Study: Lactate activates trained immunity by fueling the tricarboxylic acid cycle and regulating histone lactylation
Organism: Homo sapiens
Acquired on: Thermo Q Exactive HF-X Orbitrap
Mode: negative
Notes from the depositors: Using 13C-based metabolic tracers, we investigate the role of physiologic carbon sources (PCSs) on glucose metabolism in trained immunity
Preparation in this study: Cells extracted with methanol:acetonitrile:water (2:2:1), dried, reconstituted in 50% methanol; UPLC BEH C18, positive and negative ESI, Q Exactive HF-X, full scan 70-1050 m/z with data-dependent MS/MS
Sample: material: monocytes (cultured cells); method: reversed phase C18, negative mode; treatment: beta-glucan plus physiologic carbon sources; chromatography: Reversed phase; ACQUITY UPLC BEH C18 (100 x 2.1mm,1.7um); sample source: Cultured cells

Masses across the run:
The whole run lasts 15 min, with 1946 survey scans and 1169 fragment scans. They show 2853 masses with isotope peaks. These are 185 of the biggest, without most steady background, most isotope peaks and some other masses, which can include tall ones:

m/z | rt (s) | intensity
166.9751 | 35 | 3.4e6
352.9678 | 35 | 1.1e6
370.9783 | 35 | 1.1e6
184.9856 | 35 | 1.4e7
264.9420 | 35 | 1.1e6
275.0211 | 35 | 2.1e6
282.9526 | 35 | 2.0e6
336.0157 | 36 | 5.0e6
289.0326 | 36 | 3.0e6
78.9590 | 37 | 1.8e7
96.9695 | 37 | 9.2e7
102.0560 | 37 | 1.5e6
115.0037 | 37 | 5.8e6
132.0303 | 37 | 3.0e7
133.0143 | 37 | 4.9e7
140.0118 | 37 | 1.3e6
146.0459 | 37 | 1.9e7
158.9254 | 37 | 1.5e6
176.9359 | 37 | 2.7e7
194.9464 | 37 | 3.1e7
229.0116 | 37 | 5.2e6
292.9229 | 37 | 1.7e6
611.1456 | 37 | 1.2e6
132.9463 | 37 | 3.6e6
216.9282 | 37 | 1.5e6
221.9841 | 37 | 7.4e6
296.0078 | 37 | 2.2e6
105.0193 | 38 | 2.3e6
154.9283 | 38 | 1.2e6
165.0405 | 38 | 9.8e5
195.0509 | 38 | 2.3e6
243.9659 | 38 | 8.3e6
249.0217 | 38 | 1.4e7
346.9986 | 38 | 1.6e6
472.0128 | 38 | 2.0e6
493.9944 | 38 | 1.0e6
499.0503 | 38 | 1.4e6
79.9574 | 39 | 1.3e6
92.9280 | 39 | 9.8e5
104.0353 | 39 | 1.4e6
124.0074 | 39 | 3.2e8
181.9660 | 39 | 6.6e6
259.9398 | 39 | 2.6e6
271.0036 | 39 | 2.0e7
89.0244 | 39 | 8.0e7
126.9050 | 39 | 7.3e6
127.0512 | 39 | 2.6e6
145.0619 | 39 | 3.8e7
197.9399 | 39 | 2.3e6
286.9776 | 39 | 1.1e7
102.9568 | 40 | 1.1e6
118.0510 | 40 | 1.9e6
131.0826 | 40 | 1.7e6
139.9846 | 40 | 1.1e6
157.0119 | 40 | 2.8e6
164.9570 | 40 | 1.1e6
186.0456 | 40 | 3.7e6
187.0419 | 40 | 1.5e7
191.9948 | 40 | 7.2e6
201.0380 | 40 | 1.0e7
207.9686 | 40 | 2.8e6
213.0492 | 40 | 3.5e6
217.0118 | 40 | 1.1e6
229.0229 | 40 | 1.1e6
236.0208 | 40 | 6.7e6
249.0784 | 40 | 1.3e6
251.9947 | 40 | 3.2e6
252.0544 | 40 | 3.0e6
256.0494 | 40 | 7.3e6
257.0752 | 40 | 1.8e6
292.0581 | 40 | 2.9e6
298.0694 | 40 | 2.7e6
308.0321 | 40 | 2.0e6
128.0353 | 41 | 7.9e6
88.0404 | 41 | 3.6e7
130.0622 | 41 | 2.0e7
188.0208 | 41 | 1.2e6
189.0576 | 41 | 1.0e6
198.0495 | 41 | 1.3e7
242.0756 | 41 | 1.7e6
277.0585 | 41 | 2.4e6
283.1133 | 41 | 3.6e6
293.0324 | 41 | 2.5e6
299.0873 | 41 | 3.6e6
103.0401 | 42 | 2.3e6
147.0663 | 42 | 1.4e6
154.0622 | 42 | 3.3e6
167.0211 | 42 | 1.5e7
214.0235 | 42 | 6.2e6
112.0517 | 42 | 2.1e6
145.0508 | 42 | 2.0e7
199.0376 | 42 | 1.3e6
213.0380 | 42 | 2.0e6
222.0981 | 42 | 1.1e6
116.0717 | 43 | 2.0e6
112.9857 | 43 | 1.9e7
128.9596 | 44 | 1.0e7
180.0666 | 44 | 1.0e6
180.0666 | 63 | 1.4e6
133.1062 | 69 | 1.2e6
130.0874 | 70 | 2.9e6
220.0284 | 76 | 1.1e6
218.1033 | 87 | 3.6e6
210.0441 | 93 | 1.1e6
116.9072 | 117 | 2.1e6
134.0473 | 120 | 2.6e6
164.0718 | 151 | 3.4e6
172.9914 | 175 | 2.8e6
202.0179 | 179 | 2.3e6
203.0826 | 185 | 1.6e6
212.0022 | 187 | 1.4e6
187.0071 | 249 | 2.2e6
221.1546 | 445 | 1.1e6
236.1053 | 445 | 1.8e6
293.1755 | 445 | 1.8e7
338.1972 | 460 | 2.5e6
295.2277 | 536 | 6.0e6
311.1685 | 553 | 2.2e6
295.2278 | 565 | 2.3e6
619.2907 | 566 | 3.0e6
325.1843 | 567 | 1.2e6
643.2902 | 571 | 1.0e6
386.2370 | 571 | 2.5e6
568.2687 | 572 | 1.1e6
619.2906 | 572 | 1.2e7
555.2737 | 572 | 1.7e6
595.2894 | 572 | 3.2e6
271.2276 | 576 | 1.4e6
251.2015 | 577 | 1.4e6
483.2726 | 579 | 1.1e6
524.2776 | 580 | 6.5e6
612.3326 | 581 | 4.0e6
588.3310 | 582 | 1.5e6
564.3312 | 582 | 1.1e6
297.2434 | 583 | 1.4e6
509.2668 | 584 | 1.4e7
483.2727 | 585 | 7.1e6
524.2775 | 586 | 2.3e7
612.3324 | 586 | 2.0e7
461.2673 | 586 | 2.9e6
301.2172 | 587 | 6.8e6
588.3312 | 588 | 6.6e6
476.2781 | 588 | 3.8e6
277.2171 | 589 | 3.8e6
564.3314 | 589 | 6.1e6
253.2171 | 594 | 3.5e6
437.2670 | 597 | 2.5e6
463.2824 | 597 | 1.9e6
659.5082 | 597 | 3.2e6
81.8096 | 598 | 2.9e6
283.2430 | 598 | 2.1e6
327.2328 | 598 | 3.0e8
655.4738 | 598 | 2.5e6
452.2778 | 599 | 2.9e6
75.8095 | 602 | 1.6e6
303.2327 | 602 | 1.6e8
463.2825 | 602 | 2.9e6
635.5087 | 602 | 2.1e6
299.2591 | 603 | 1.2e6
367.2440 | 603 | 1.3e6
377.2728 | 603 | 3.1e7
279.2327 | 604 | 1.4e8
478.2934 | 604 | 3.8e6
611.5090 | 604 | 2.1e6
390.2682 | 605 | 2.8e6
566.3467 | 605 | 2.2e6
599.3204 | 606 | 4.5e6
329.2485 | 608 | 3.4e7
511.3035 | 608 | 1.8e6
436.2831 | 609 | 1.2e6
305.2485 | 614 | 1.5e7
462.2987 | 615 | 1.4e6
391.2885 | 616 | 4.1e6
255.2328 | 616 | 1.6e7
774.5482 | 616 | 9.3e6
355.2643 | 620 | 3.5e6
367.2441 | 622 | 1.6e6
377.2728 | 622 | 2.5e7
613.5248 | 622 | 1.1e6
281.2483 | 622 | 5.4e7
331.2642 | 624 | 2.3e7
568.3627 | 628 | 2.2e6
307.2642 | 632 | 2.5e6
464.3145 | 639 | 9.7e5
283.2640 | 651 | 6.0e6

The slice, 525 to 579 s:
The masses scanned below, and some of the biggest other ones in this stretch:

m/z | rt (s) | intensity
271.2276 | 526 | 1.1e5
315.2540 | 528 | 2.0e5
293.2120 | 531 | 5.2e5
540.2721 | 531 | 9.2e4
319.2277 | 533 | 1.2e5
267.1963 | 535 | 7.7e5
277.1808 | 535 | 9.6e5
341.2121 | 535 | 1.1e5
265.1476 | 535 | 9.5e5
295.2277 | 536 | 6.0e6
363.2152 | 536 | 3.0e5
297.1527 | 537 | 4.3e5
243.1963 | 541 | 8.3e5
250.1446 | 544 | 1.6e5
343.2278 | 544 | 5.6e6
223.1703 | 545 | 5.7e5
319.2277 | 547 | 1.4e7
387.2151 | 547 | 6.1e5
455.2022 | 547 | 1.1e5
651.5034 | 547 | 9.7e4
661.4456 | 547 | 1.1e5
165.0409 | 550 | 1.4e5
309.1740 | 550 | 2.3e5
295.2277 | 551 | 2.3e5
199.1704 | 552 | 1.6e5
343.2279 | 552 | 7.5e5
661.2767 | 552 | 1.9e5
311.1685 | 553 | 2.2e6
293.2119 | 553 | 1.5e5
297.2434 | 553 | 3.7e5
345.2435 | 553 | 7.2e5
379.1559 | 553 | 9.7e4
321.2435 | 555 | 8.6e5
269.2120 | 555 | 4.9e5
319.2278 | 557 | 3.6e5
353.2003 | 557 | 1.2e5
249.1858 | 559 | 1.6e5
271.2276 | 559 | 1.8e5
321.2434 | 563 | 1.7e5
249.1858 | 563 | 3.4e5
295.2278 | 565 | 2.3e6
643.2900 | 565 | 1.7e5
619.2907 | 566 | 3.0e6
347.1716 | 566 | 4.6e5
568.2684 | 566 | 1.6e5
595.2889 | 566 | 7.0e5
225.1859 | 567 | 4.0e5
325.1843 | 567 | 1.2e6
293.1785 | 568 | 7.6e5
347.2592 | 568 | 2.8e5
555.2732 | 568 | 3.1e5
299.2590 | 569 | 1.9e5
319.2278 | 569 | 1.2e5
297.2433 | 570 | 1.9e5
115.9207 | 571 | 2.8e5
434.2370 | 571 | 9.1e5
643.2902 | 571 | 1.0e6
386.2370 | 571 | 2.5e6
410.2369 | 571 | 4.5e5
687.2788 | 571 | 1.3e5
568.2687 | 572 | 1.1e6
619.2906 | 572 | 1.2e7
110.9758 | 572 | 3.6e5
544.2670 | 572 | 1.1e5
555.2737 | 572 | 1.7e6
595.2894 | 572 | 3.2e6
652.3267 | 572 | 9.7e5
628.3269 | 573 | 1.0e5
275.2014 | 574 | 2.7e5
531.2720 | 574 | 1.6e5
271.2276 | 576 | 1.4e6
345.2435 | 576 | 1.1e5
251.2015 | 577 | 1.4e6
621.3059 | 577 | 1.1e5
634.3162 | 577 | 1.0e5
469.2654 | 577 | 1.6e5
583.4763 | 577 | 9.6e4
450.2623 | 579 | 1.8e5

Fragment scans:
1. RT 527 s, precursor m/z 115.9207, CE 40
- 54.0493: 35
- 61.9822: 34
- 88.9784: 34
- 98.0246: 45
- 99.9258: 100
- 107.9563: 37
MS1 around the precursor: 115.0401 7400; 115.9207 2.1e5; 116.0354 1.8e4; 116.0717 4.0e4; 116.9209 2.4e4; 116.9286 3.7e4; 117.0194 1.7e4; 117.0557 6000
Likely inorganic or metal-containing ion. Confidence 0.65.

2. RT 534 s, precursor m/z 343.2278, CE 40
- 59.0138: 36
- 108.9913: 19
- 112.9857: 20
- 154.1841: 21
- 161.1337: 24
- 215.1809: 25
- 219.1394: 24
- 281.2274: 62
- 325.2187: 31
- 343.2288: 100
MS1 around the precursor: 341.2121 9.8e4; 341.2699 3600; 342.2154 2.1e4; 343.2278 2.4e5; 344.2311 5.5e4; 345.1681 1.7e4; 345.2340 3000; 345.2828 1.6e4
Ion C22H31O3-, likely [M-H]- of C22H32O3; structure open. Confidence 0.73.
Assigned peaks:
343.2288 = C22H31O3- (precursor)
325.2187 = C22H29O2-
281.2274 = C21H29-
219.1394 = C14H19O2-
215.1809 = C16H23-
161.1337 = C12H17-
59.0138 = C2H3O2-

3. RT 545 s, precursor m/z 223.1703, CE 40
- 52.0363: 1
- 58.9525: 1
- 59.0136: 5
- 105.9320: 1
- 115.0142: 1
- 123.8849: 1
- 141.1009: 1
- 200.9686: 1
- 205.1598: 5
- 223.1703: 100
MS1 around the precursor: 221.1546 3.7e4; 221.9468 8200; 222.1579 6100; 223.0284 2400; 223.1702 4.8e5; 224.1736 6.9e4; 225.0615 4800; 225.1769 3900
Likely the lipid FA 14:2 (C14H24O2, [M-H]-). Confidence 0.72.
Assigned peaks:
223.1703 = C14H23O2- (precursor)
205.1598 = C14H21O-
59.0136 = C2H3O2-

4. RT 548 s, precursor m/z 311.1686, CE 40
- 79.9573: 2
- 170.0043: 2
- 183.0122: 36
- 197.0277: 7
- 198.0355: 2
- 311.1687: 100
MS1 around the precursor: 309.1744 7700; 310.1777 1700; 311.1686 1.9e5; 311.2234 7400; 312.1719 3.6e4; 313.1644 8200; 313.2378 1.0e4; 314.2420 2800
Ion C17H27O3S-, likely [M-H]- of C17H28O3S; structure open. Confidence 0.97. Likely class: Benzene and substituted derivatives.
Structure candidates for C17H28O3S [M-H]-, most likely first:
0.13 4-undecan-3-ylbenzenesulfonic acid, CCCCCCCCC(CC)c1ccc(S(=O)(=O)O)cc1
0.11 4-undecan-6-ylbenzenesulfonic acid, CCCCCC(CCCCC)c1ccc(S(=O)(=O)O)cc1
0.07 C11-LAS, CCCCCCC(CCCC)c1ccc(S(=O)(=O)O)cc1
0.07 4-undecan-2-ylbenzenesulfonic acid, CCCCCCCCCC(C)c1ccc(S(=O)(=O)O)cc1
0.62 not listed
Assigned peaks:
311.1687 = C17H27O3S- (precursor)
197.0277 = C9H9O3S-
183.0122 = C8H7O3S-

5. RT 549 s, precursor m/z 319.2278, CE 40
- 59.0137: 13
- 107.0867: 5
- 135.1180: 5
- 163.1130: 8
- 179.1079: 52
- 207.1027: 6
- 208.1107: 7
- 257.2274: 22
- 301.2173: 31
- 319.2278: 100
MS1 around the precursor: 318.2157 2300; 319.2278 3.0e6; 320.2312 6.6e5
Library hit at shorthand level: FA 20:4;O | C20H32O3 | [M-H]-. The places of the oxygens and of any double bond are not determined. Compound class: fatty acid.
Assigned peaks:
319.2278 = C20H31O3- (precursor)
301.2173 = C20H29O2-
257.2274 = C19H29-
208.1107 = C12H16O3-•
207.1027 = C12H15O3-
179.1079 = C11H15O2-
163.1130 = C11H15O-
135.1180 = C10H15-
107.0867 = C8H11-
59.0137 = C2H3O2-

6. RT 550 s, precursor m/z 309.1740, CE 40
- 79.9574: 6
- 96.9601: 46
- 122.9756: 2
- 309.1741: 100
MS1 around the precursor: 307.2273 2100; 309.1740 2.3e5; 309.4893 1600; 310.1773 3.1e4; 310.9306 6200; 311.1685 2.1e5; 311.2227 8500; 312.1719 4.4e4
Likely C12-ae1s (tentative), CCCCCCCCCCCCOCCOS(=O)(=O)O or a close isomer (C14H30O5S, [M-H]-). Confidence 0.81. Likely class: Organic sulfuric acids and derivatives.
Assigned peaks:
309.1741 = C14H29O5S- (precursor)
122.9756 = C2H3O4S-
96.9601 = HO4S-

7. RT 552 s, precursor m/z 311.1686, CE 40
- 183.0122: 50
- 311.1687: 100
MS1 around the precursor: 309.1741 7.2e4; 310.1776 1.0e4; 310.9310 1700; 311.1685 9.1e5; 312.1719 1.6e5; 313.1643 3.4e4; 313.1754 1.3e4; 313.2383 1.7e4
Ion C17H27O3S-, likely [M-H]- of C17H28O3S; structure open. Confidence 0.99. Likely class: Benzene and substituted derivatives.
Structure candidates for C17H28O3S [M-H]-, most likely first:
0.13 4-undecan-3-ylbenzenesulfonic acid, CCCCCCCCC(CC)c1ccc(S(=O)(=O)O)cc1
0.11 4-undecan-6-ylbenzenesulfonic acid, CCCCCC(CCCCC)c1ccc(S(=O)(=O)O)cc1
0.07 C11-LAS, CCCCCCC(CCCC)c1ccc(S(=O)(=O)O)cc1
0.07 4-undecan-2-ylbenzenesulfonic acid, CCCCCCCCCC(C)c1ccc(S(=O)(=O)O)cc1
0.62 not listed
Assigned peaks:
311.1687 = C17H27O3S- (precursor)
183.0122 = C8H7O3S-

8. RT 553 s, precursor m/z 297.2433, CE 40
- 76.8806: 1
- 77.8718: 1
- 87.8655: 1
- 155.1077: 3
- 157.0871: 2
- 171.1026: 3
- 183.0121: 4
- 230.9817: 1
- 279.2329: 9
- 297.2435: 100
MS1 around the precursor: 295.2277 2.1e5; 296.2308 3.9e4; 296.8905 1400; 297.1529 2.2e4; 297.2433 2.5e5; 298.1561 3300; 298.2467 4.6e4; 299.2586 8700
Ion C18H33O3-, likely [M-H]- of C18H34O3; structure open. Confidence 0.95. Likely class: Fatty Acyls.
Assigned peaks:
297.2435 = C18H33O3- (precursor)
279.2329 = C18H31O2-
171.1026 = C9H15O3-
157.0871 = C8H13O3-
155.1077 = C9H15O2-

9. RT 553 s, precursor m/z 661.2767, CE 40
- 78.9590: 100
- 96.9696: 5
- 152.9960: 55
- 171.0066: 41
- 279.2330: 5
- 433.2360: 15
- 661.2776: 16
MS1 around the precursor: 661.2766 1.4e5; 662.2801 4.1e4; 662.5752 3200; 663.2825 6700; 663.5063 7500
Formula candidates: C34H46O11P-, score 0.56. The first would be C34H47O11P as [M-H]-. If C34H46O11P-: assigned product ions: 433.2360 C21H38O7P-, 279.2330 C18H31O2-, 171.0066 C3H8O6P-, 152.9960 C3H6O5P-, 96.9696 H2O4P-, 78.9590 O3P-.

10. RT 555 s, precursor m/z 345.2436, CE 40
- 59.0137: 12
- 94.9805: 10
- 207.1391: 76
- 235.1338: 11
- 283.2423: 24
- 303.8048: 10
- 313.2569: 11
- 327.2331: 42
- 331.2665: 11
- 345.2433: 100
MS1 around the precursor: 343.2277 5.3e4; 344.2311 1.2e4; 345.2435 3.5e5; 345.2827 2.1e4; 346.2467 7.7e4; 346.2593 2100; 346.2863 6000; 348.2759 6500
A weak lead: FA 22:5;O, C22H34O3, [M-H]-. Confidence 0.51.
Assigned peaks:
345.2433 = C22H33O3- (precursor)
327.2331 = C22H31O2-
283.2423 = C21H31-
235.1338 = C14H19O3-
207.1391 = C13H19O2-
59.0137 = C2H3O2-

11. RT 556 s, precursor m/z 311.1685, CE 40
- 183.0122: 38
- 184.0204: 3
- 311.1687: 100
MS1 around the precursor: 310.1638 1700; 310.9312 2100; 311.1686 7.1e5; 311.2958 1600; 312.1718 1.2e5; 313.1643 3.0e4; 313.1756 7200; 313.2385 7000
Ion C17H27O3S-, likely [M-H]- of C17H28O3S; structure open. Confidence 0.99. Likely class: Benzene and substituted derivatives.
Structure candidates for C17H28O3S [M-H]-, most likely first:
0.13 4-undecan-3-ylbenzenesulfonic acid, CCCCCCCCC(CC)c1ccc(S(=O)(=O)O)cc1
0.11 4-undecan-6-ylbenzenesulfonic acid, CCCCCC(CCCCC)c1ccc(S(=O)(=O)O)cc1
0.07 C11-LAS, CCCCCCC(CCCC)c1ccc(S(=O)(=O)O)cc1
0.07 4-undecan-2-ylbenzenesulfonic acid, CCCCCCCCCC(C)c1ccc(S(=O)(=O)O)cc1
0.62 not listed
Assigned peaks:
311.1687 = C17H27O3S- (precursor)
183.0122 = C8H7O3S-

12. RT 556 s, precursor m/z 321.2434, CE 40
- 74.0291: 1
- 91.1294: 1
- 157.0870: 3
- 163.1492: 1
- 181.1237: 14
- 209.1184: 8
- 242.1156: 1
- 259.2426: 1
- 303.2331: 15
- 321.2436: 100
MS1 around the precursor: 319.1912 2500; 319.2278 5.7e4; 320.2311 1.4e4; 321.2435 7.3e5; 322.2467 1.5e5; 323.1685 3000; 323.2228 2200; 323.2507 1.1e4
Likely the lipid FA 20:3;O (C20H34O3, [M-H]-). Confidence 0.81.
Assigned peaks:
321.2436 = C20H33O3- (precursor)
303.2331 = C20H31O2-
259.2426 = C19H31-
209.1184 = C12H17O3-
181.1237 = C11H17O2-
163.1492 = C12H19-
157.0870 = C8H13O3-

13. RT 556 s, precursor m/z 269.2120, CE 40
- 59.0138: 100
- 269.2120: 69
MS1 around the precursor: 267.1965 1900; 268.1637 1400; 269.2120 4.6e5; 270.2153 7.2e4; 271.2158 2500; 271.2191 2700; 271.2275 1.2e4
Ion formula probably C16H29O3-. Confidence 0.80.
Assigned peaks:
269.2120 = C16H29O3- (precursor)
59.0138 = C2H3O2-

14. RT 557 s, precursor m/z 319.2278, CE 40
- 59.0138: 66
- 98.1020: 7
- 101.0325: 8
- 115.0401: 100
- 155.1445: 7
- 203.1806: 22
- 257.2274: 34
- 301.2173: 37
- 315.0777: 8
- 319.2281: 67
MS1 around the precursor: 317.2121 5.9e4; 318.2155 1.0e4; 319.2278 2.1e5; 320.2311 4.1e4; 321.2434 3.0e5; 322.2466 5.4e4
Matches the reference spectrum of FA 20:4;O: C20H32O3, ion [M-H]-. (fatty acid).
Assigned peaks:
319.2281 = C20H31O3- (precursor)
301.2173 = C20H29O2-
257.2274 = C19H29-
203.1806 = C15H23-
115.0401 = C5H7O3-
59.0138 = C2H3O2-

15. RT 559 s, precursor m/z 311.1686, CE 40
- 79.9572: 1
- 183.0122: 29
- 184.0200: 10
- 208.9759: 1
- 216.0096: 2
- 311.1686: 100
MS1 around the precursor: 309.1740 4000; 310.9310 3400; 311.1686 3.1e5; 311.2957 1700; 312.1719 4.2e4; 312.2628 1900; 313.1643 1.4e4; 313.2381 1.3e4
Ion C17H27O3S-, likely [M-H]- of C17H28O3S; structure open. Confidence 0.98. Likely class: Benzene and substituted derivatives.
Structure candidates for C17H28O3S [M-H]-, most likely first:
0.13 4-undecan-3-ylbenzenesulfonic acid, CCCCCCCCC(CC)c1ccc(S(=O)(=O)O)cc1
0.11 4-undecan-6-ylbenzenesulfonic acid, CCCCCC(CCCCC)c1ccc(S(=O)(=O)O)cc1
0.07 C11-LAS, CCCCCCC(CCCC)c1ccc(S(=O)(=O)O)cc1
0.07 4-undecan-2-ylbenzenesulfonic acid, CCCCCCCCCC(C)c1ccc(S(=O)(=O)O)cc1
0.62 not listed
Assigned peaks:
311.1686 = C17H27O3S- (precursor)
184.0200 = C8H8O3S-•
183.0122 = C8H7O3S-

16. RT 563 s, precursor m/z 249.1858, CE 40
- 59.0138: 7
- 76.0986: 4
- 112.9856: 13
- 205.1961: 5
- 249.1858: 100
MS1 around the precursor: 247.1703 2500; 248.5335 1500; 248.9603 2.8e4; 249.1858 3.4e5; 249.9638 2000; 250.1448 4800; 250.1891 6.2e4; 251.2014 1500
Ion formula probably C16H25O2-.

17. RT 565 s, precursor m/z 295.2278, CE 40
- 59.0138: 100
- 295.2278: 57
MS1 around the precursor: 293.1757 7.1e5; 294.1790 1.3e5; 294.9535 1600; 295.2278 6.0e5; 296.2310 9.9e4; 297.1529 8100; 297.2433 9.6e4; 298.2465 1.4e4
Ion formula probably C18H31O3-. A better scan would help confirm this. Confidence 0.80.
Assigned peaks:
295.2278 = C18H31O3- (precursor)
59.0138 = C2H3O2-

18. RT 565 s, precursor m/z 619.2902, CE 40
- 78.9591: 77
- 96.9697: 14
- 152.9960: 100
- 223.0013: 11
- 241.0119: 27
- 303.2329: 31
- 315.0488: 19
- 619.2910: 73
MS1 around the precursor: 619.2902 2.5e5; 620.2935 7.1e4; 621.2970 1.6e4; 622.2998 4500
Fragments are those of a lysophosphatidylinositol. Mass fits LPI 20:4, C29H49O12P, as [M-H]-.
Assigned peaks:
619.2910 = C29H48O12P- (precursor)
315.0488 = C9H16O10P-
303.2329 = C20H31O2-
241.0119 = C6H10O8P-
223.0013 = C6H8O7P-
152.9960 = C3H6O5P-
96.9697 = H2O4P-
78.9591 = O3P-

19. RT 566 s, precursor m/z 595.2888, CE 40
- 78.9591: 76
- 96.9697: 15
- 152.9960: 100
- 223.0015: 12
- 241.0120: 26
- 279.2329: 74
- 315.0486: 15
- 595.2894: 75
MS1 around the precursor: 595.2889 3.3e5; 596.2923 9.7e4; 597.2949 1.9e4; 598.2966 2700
Lipid: LPI 18:2 (C27H49O12P, [M-H]-).
Assigned peaks:
595.2894 = C27H48O12P- (precursor)
315.0486 = C9H16O10P-
279.2329 = C18H31O2-
241.0120 = C6H10O8P-
223.0015 = C6H8O7P-
152.9960 = C3H6O5P-
96.9697 = H2O4P-
78.9591 = O3P-

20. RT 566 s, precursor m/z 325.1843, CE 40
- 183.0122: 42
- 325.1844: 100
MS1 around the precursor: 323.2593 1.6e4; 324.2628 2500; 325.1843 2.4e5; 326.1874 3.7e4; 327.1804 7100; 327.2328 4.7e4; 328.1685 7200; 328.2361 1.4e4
Tentatively 4-dodecan-6-ylbenzenesulfonic acid, CCCCCCC(CCCCC)c1ccc(S(=O)(=O)O)cc1 or a related isomer (C18H30O3S, [M-H]-). Confidence 0.52. Likely class: Benzene and substituted derivatives.
Assigned peaks:
325.1844 = C18H29O3S- (precursor)
183.0122 = C8H7O3S-

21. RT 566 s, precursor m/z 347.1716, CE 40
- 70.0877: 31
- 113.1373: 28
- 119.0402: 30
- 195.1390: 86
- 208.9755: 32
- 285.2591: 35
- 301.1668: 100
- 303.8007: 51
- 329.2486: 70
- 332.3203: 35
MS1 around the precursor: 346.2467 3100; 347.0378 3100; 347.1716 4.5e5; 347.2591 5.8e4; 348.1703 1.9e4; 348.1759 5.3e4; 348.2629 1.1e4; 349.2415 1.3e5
Ion formula probably C16H27O8-.

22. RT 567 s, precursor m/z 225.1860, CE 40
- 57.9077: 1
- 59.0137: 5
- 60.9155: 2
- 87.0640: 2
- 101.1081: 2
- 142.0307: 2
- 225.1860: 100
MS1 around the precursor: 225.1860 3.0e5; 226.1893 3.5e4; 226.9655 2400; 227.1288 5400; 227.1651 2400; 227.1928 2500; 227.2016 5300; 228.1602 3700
Ion C14H25O2-, likely [M-H]- of C14H26O2; structure open.

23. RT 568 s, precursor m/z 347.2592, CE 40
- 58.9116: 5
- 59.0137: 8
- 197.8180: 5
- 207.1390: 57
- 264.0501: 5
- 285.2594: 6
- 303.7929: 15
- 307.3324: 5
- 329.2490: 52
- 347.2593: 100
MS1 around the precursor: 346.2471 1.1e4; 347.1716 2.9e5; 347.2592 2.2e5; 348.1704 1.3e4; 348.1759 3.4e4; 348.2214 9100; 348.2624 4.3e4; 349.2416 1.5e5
Ion C22H35O3-, likely [M-H]- of C22H36O3; structure open. Confidence 0.95. Likely class: Fatty Acyls. The spectrum may be mixed.
Assigned peaks:
347.2593 = C22H35O3- (precursor)
329.2490 = C22H33O2-
285.2594 = C21H33-
207.1390 = C13H19O2-
59.0137 = C2H3O2-

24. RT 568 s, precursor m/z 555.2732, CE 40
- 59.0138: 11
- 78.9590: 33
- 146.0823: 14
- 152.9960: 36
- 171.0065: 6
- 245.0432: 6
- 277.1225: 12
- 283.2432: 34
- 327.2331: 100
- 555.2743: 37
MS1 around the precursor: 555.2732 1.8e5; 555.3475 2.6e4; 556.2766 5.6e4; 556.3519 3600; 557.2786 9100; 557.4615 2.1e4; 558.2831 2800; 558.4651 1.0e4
Fragments are those of a lysophosphatidylglycerol. Mass fits LPG 22:6, C28H45O9P, as [M-H]-.
Assigned peaks:
555.2743 = C28H44O9P- (precursor)
327.2331 = C22H31O2-
283.2432 = C21H31-
245.0432 = C6H14O8P-
171.0065 = C3H8O6P-
152.9960 = C3H6O5P-
78.9590 = O3P-
59.0138 = C2H3O2-

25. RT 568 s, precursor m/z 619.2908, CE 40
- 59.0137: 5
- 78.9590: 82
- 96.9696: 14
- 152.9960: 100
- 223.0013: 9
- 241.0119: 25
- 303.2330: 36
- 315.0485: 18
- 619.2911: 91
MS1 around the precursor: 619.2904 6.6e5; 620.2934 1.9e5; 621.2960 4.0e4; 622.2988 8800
Fragments are those of a lysophosphatidylinositol. Mass fits LPI 20:4, C29H49O12P, as [M-H]-.
Assigned peaks:
619.2911 = C29H48O12P- (precursor)
315.0485 = C9H16O10P-
303.2330 = C20H31O2-
241.0119 = C6H10O8P-
223.0013 = C6H8O7P-
152.9960 = C3H6O5P-
96.9696 = H2O4P-
78.9590 = O3P-
59.0137 = C2H3O2-

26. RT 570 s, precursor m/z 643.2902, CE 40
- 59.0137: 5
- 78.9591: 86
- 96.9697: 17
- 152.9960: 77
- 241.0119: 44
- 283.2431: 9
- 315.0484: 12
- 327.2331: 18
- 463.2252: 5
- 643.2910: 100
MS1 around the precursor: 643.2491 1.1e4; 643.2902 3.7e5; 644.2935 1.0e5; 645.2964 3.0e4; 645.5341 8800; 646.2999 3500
Lipid: LPI 22:6 (C31H49O12P, [M-H]-).
Assigned peaks:
643.2910 = C31H48O12P- (precursor)
463.2252 = C25H36O6P-
327.2331 = C22H31O2-
315.0484 = C9H16O10P-
283.2431 = C21H31-
241.0119 = C6H10O8P-
152.9960 = C3H6O5P-
96.9697 = H2O4P-
78.9591 = O3P-
59.0137 = C2H3O2-

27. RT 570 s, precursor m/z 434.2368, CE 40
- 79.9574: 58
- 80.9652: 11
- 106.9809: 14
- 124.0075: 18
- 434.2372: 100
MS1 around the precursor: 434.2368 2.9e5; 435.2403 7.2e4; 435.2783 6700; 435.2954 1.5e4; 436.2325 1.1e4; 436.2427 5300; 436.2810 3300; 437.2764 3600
A weak lead: FA 22:6 amide of taurine, C24H37NO4S, [M-H]-. Confidence 0.78.
Assigned peaks:
434.2372 = C24H36NO4S- (precursor)
124.0075 = C2H6NO3S-
106.9809 = C2H3O3S-
80.9652 = HO3S-

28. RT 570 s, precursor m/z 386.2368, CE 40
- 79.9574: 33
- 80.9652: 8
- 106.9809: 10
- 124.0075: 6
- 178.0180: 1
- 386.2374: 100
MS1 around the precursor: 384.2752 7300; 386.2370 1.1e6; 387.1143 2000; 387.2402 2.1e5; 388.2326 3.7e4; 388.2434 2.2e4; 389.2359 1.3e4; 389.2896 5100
A weak lead: FA 18:2 amide of taurine, C20H37NO4S, [M-H]-. Confidence 0.61.
Assigned peaks:
386.2374 = C20H36NO4S- (precursor)
178.0180 = C5H8NO4S-
124.0075 = C2H6NO3S-
106.9809 = C2H3O3S-
80.9652 = HO3S-

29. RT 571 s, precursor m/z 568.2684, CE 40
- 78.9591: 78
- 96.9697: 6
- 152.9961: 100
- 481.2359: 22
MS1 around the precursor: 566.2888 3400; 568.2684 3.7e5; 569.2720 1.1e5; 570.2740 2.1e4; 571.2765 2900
A weak lead: LPS 22:6, C28H44NO9P, [M-H]-. Confidence 0.55.
Assigned peaks:
481.2359 = C25H38O7P-
152.9961 = C3H6O5P-
96.9697 = H2O4P-
78.9591 = O3P-

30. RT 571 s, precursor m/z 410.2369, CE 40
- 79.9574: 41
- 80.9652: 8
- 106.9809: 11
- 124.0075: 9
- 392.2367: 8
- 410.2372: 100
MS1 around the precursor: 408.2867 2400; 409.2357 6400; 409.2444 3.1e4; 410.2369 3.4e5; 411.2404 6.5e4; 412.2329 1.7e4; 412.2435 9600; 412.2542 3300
A weak lead: FA 20:4 amide of taurine, C22H37NO4S, [M-H]-. Confidence 0.50.
Assigned peaks:
410.2372 = C22H36NO4S- (precursor)
124.0075 = C2H6NO3S-
106.9809 = C2H3O3S-
80.9652 = HO3S-

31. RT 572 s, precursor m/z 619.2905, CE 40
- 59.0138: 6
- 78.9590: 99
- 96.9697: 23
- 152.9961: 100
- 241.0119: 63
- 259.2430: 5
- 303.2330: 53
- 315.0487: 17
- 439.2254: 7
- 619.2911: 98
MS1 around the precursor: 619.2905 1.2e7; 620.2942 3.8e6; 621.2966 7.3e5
[M-H]- of LPI 20:4, C29H49O12P (rule-based lipid annotation).
Assigned peaks:
619.2911 = C29H48O12P- (precursor)
439.2254 = C23H36O6P-
315.0487 = C9H16O10P-
303.2330 = C20H31O2-
259.2430 = C19H31-
241.0119 = C6H10O8P-
152.9961 = C3H6O5P-
96.9697 = H2O4P-
78.9590 = O3P-
59.0138 = C2H3O2-

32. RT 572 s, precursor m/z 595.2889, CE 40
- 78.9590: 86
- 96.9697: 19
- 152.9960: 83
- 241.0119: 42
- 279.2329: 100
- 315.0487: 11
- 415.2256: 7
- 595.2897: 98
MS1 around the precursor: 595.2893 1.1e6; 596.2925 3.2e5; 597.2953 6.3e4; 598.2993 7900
Fragments are those of a lysophosphatidylinositol. Mass fits LPI 18:2, C27H49O12P, as [M-H]-. Double-bond position and branching are not determined.
Assigned peaks:
595.2897 = C27H48O12P- (precursor)
415.2256 = C21H36O6P-
315.0487 = C9H16O10P-
279.2329 = C18H31O2-
241.0119 = C6H10O8P-
152.9960 = C3H6O5P-
96.9697 = H2O4P-
78.9590 = O3P-

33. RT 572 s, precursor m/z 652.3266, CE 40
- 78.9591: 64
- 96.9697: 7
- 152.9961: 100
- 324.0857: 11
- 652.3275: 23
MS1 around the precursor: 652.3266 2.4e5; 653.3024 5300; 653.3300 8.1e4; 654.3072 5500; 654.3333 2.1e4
Ion C33H51NO10P-, likely [M-H]- of C33H52NO10P; structure open. Confidence 0.99. Likely class: Glycerophospholipids.
Structure candidates for C33H52NO10P [M-H]-, most likely first:
0.26 CCC=CCC=CCC=CCC=CCC=CCC=CCCC(=O)OCC(O)COP(=O)(O)OCC(NC(=O)CCCC)C(=O)O
0.04 CCC=CCC=CCC=CCC=CCC=CCC=CCCC(=O)NC(COP(=O)(O)OCC(O)COC(=O)CCCC)C(=O)O
0.70 not listed
Assigned peaks:
652.3275 = C33H51NO10P- (precursor)
324.0857 = C11H19NO8P-
152.9961 = C3H6O5P-
96.9697 = H2O4P-
78.9591 = O3P-

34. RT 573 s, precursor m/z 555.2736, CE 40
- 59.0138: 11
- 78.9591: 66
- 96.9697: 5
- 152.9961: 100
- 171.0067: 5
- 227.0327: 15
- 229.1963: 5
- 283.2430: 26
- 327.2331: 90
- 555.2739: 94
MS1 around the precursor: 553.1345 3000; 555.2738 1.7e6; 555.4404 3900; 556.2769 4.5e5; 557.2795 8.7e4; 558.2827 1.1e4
LPG 22:6, C28H45O9P, [M-H]-; lysophosphatidylglycerol by its class-specific fragments. Double-bond position and branching are not determined.
Assigned peaks:
555.2739 = C28H44O9P- (precursor)
327.2331 = C22H31O2-
283.2430 = C21H31-
229.1963 = C17H25-
227.0327 = C6H12O7P-
171.0067 = C3H8O6P-
152.9961 = C3H6O5P-
96.9697 = H2O4P-
78.9591 = O3P-
59.0138 = C2H3O2-

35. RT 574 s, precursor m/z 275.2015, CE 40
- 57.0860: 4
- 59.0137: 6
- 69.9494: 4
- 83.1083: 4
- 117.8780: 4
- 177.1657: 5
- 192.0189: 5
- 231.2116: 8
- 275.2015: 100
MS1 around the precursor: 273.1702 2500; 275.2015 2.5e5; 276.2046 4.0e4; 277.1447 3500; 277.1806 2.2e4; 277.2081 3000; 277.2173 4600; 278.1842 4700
A weak lead: FA 18:4, C18H28O2, [M-H]-.

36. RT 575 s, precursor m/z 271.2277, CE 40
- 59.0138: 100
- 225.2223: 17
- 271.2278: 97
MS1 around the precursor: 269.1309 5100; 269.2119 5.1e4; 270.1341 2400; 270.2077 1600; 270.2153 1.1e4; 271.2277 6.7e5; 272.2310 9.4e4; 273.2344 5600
Composition C16H31O3-; not identified further. Confidence 0.98.
Assigned peaks:
271.2278 = C16H31O3- (precursor)
225.2223 = C15H29O-
59.0138 = C2H3O2-

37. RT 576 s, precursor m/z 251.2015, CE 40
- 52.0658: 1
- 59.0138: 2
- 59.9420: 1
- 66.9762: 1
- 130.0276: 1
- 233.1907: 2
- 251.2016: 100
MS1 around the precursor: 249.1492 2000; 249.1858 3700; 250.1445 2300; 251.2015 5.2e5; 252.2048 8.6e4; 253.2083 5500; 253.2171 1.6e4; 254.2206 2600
Composition C16H27O2-; not identified further. Confidence 0.95.
Assigned peaks:
251.2016 = C16H27O2- (precursor)
233.1907 = C16H25O-
59.0138 = C2H3O2-

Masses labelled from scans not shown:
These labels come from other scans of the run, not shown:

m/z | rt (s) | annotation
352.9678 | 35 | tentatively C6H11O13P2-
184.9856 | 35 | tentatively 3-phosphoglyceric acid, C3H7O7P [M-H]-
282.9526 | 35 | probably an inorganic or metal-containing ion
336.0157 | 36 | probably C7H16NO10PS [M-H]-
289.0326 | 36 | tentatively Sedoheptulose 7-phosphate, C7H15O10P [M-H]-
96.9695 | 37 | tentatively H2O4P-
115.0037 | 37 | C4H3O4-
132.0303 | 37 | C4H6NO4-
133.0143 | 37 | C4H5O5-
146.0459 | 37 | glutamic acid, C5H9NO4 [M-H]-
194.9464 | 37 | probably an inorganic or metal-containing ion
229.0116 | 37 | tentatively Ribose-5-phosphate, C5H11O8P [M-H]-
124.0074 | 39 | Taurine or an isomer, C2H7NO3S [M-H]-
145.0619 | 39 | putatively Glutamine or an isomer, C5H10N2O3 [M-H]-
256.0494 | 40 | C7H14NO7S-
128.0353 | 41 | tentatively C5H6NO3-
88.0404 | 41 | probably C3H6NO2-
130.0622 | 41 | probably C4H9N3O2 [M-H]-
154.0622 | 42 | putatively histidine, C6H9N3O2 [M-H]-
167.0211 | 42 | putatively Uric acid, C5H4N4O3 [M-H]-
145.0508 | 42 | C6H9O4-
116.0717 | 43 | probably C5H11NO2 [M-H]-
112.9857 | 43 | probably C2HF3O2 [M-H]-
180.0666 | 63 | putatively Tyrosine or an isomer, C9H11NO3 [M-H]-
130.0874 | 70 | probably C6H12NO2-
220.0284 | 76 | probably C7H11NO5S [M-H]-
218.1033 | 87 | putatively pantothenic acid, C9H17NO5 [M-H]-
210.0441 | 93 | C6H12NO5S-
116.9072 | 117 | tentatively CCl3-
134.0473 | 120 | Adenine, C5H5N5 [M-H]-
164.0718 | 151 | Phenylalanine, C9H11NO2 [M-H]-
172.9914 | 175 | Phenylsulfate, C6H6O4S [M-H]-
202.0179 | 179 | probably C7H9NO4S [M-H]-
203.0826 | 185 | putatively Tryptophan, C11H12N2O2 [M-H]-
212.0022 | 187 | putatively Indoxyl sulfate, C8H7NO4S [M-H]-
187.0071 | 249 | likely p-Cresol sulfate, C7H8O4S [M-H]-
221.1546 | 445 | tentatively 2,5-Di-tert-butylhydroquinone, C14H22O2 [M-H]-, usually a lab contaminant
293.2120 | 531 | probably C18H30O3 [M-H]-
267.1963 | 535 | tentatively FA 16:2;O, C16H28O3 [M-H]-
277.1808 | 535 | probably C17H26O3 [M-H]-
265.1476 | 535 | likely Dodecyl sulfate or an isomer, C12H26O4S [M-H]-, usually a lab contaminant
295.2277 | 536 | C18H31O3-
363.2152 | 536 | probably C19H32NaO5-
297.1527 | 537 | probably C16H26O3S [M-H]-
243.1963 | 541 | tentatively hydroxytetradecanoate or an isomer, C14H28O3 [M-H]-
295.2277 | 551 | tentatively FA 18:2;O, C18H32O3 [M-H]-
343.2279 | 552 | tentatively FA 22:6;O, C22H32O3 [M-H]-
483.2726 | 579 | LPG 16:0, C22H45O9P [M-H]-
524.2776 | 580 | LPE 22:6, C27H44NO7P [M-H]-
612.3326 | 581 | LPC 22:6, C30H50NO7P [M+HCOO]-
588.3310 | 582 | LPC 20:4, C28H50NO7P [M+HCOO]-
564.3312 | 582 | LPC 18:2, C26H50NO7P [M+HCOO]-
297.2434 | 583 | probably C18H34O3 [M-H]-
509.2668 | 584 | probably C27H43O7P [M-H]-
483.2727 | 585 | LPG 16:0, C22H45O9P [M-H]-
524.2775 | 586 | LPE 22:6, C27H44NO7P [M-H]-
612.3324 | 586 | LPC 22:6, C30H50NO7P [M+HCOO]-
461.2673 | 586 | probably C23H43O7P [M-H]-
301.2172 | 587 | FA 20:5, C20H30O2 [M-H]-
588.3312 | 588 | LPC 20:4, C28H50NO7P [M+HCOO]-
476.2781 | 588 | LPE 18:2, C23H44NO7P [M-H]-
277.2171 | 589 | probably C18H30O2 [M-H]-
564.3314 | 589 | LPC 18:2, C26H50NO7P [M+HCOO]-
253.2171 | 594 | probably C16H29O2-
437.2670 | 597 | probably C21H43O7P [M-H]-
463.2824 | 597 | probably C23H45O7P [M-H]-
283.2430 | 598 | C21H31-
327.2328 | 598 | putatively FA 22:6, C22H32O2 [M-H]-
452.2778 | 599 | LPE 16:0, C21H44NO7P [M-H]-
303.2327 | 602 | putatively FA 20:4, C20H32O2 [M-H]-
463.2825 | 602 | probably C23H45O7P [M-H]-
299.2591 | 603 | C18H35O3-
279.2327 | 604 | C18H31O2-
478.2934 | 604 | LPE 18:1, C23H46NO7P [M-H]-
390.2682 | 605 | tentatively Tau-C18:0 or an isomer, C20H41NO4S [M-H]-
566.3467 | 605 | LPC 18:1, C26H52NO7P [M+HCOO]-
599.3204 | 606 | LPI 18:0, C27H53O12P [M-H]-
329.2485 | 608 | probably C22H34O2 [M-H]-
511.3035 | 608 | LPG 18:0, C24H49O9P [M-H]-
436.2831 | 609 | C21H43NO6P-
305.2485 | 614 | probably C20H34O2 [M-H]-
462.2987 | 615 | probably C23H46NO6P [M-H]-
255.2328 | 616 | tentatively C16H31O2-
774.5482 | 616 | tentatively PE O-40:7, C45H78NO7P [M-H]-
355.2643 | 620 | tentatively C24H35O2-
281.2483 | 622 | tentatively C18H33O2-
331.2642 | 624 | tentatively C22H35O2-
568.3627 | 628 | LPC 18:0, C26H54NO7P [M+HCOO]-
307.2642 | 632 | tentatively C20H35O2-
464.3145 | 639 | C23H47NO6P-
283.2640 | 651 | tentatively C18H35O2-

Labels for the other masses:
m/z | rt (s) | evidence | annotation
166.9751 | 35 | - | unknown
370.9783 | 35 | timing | probably [2M-H]- of the molecule that gives 184.9856 (tentatively 3-phosphoglyceric acid)
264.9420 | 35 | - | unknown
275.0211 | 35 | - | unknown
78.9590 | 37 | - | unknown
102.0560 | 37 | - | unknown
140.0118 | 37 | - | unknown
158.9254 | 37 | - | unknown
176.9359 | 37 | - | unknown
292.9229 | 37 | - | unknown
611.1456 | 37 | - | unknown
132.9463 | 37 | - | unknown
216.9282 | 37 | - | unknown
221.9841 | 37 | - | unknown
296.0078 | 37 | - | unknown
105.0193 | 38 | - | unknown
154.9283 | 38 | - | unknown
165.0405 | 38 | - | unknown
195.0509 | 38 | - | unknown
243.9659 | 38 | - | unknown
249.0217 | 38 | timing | probably [2M-H]- of the molecule that gives 124.0074 (Taurine or an isomer)
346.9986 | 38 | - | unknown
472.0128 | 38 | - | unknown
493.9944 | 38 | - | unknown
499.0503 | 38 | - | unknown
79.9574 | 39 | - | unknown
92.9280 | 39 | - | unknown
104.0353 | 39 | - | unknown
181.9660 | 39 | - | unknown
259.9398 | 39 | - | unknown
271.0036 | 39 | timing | probably [2M+Na-2H]- of the molecule that gives 124.0074 (Taurine or an isomer)
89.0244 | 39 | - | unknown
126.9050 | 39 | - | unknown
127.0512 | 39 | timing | probably [M-H-H2O]- of the molecule that gives 145.0619 (putatively Glutamine or an isomer)
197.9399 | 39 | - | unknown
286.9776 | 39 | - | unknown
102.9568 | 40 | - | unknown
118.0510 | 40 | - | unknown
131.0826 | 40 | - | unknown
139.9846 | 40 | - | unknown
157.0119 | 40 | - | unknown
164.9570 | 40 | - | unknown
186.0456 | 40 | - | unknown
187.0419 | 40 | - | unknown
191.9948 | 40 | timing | probably [M-H+HCOONa]- of the molecule that gives 124.0074 (Taurine or an isomer)
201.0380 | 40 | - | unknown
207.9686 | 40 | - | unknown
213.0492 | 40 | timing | probably [M-H+HCOONa]- of the molecule that gives 145.0619 (putatively Glutamine or an isomer)
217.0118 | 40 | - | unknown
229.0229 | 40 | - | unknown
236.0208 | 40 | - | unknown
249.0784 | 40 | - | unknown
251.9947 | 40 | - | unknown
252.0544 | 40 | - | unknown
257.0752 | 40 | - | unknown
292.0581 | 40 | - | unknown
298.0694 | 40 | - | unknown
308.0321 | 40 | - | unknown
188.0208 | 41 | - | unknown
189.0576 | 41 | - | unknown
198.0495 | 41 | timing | probably [M-H+HCOONa]- of the molecule that gives 130.0622 (C4H9N3O2)
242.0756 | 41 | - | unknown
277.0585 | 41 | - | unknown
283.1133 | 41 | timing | probably [2M+Na-2H]- of the molecule that gives 130.0622 (C4H9N3O2)
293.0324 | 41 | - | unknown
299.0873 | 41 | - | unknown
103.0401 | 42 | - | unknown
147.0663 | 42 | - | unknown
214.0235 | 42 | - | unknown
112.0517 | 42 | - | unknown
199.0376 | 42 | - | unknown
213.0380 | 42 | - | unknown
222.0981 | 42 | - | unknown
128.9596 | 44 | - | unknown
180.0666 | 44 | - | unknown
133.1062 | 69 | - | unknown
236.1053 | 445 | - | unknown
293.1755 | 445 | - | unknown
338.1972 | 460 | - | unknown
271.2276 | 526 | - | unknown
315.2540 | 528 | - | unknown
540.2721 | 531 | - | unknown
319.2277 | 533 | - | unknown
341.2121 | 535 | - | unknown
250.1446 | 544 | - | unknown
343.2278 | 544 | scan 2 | probably C22H32O3 [M-H]-
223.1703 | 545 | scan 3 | likely FA 14:2, C14H24O2 [M-H]-
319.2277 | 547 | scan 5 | putatively FA 20:4;O, C20H32O3 [M-H]-
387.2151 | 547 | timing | probably [M-H+HCOONa]- of the molecule that gives 319.2277 (putatively FA 20:4;O)
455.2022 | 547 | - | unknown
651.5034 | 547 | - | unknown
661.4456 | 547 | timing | probably [2M+Na-2H]- of the molecule that gives 319.2277 (putatively FA 20:4;O)
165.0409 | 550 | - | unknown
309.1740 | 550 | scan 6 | likely C12-ae1s (tentative) or an isomer, C14H30O5S [M-H]-, usually a lab contaminant
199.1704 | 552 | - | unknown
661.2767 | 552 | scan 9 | unknown
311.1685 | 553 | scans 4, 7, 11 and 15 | probably C17H28O3S [M-H]-
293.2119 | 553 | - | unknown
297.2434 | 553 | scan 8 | probably C18H34O3 [M-H]-
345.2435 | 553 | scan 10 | tentatively FA 22:5;O, C22H34O3 [M-H]-
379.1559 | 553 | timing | probably [M-H+HCOONa]- of the molecule that gives 311.1685 (C17H28O3S)
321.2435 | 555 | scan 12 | likely FA 20:3;O, C20H34O3 [M-H]-
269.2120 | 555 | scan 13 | tentatively C16H29O3-
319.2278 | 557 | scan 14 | putatively FA 20:4;O, C20H32O3 [M-H]-
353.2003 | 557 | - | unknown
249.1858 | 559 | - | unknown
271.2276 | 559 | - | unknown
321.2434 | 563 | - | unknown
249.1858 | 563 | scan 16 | tentatively C16H25O2-
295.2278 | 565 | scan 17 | tentatively C18H31O3-
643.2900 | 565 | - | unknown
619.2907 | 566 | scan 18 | LPI 20:4, C29H49O12P [M-H]-
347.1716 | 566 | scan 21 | tentatively C16H27O8-
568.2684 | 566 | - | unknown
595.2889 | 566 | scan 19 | LPI 18:2, C27H49O12P [M-H]-
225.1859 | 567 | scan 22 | probably C14H26O2 [M-H]-
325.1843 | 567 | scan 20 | tentatively 4-dodecan-6-ylbenzenesulfonic acid or an isomer, C18H30O3S [M-H]-, usually a lab contaminant
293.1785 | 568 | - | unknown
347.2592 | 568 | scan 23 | probably C22H36O3 [M-H]- (the spectrum may be mixed)
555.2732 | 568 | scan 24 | LPG 22:6, C28H45O9P [M-H]-
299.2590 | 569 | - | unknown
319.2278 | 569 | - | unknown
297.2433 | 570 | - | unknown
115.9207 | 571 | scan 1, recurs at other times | probably an inorganic or metal-containing ion (perhaps background, or a peak's tail)
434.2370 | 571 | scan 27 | tentatively FA 22:6 amide of taurine, C24H37NO4S [M-H]-
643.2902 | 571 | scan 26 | LPI 22:6, C31H49O12P [M-H]-
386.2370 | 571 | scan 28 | tentatively FA 18:2 amide of taurine, C20H37NO4S [M-H]-
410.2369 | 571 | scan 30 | tentatively FA 20:4 amide of taurine, C22H37NO4S [M-H]-
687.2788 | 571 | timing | probably [M-H+HCOONa]- of the molecule that gives 619.2906 (LPI 20:4)
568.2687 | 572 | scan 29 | tentatively LPS 22:6, C28H44NO9P [M-H]-
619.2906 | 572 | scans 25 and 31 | LPI 20:4, C29H49O12P [M-H]-
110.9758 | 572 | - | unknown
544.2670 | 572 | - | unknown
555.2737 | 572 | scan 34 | LPG 22:6, C28H45O9P [M-H]-
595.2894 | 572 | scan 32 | LPI 18:2, C27H49O12P [M-H]-
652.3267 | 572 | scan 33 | probably C33H52NO10P [M-H]-
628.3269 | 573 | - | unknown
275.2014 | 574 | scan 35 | tentatively FA 18:4, C18H28O2 [M-H]-
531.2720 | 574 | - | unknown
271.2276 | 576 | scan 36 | C16H31O3-
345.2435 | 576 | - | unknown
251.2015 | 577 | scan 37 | C16H27O2-
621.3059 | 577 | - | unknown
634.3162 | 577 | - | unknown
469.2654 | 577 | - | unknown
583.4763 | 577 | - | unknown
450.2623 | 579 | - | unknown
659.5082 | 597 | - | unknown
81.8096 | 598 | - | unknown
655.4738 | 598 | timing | probably [2M-H]- of the molecule that gives 327.2328 (putatively FA 22:6)
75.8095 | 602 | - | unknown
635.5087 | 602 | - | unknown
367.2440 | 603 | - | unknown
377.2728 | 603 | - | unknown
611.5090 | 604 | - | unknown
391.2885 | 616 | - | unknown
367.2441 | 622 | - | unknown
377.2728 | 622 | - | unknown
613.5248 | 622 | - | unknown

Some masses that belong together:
- At 35 s, 2 masses probably come from one molecule, tentatively 3-phosphoglyceric acid (C3H7O7P): 184.9856 [M-H]- and 370.9783 [2M-H]-.
- At 39 s, 4 masses probably come from one molecule, Taurine or an isomer (C2H7NO3S): 124.0074 [M-H]-, 191.9948 [M-H+HCOONa]-, 249.0217 [2M-H]- and 271.0036 [2M+Na-2H]-.
- At 39 s, 3 masses probably come from one molecule, putatively Glutamine or an isomer (C5H10N2O3): 145.0619 [M-H]-, 213.0492 [M-H+HCOONa]- and 127.0512 [M-H-H2O]-.
- At 41 s, 3 masses probably come from one molecule, C4H9N3O2: 130.0622 [M-H]-, 198.0495 [M-H+HCOONa]- and 283.1133 [2M+Na-2H]-.
- At 547 s, 3 masses probably come from one molecule, putatively FA 20:4;O (C20H32O3): 319.2277 [M-H]-, 387.2151 [M-H+HCOONa]- and 661.4456 [2M+Na-2H]-.
- At 553 s, 2 masses probably come from one molecule, C17H28O3S: 311.1685 [M-H]- and 379.1559 [M-H+HCOONa]-.
- At 572 s, 2 masses probably come from one molecule, LPI 20:4 (C29H49O12P): 619.2906 [M-H]- and 687.2788 [M-H+HCOONa]-.
- At 598 s, 2 masses probably come from one molecule, putatively FA 22:6 (C22H32O2): 327.2328 [M-H]- and 655.4738 [2M-H]-.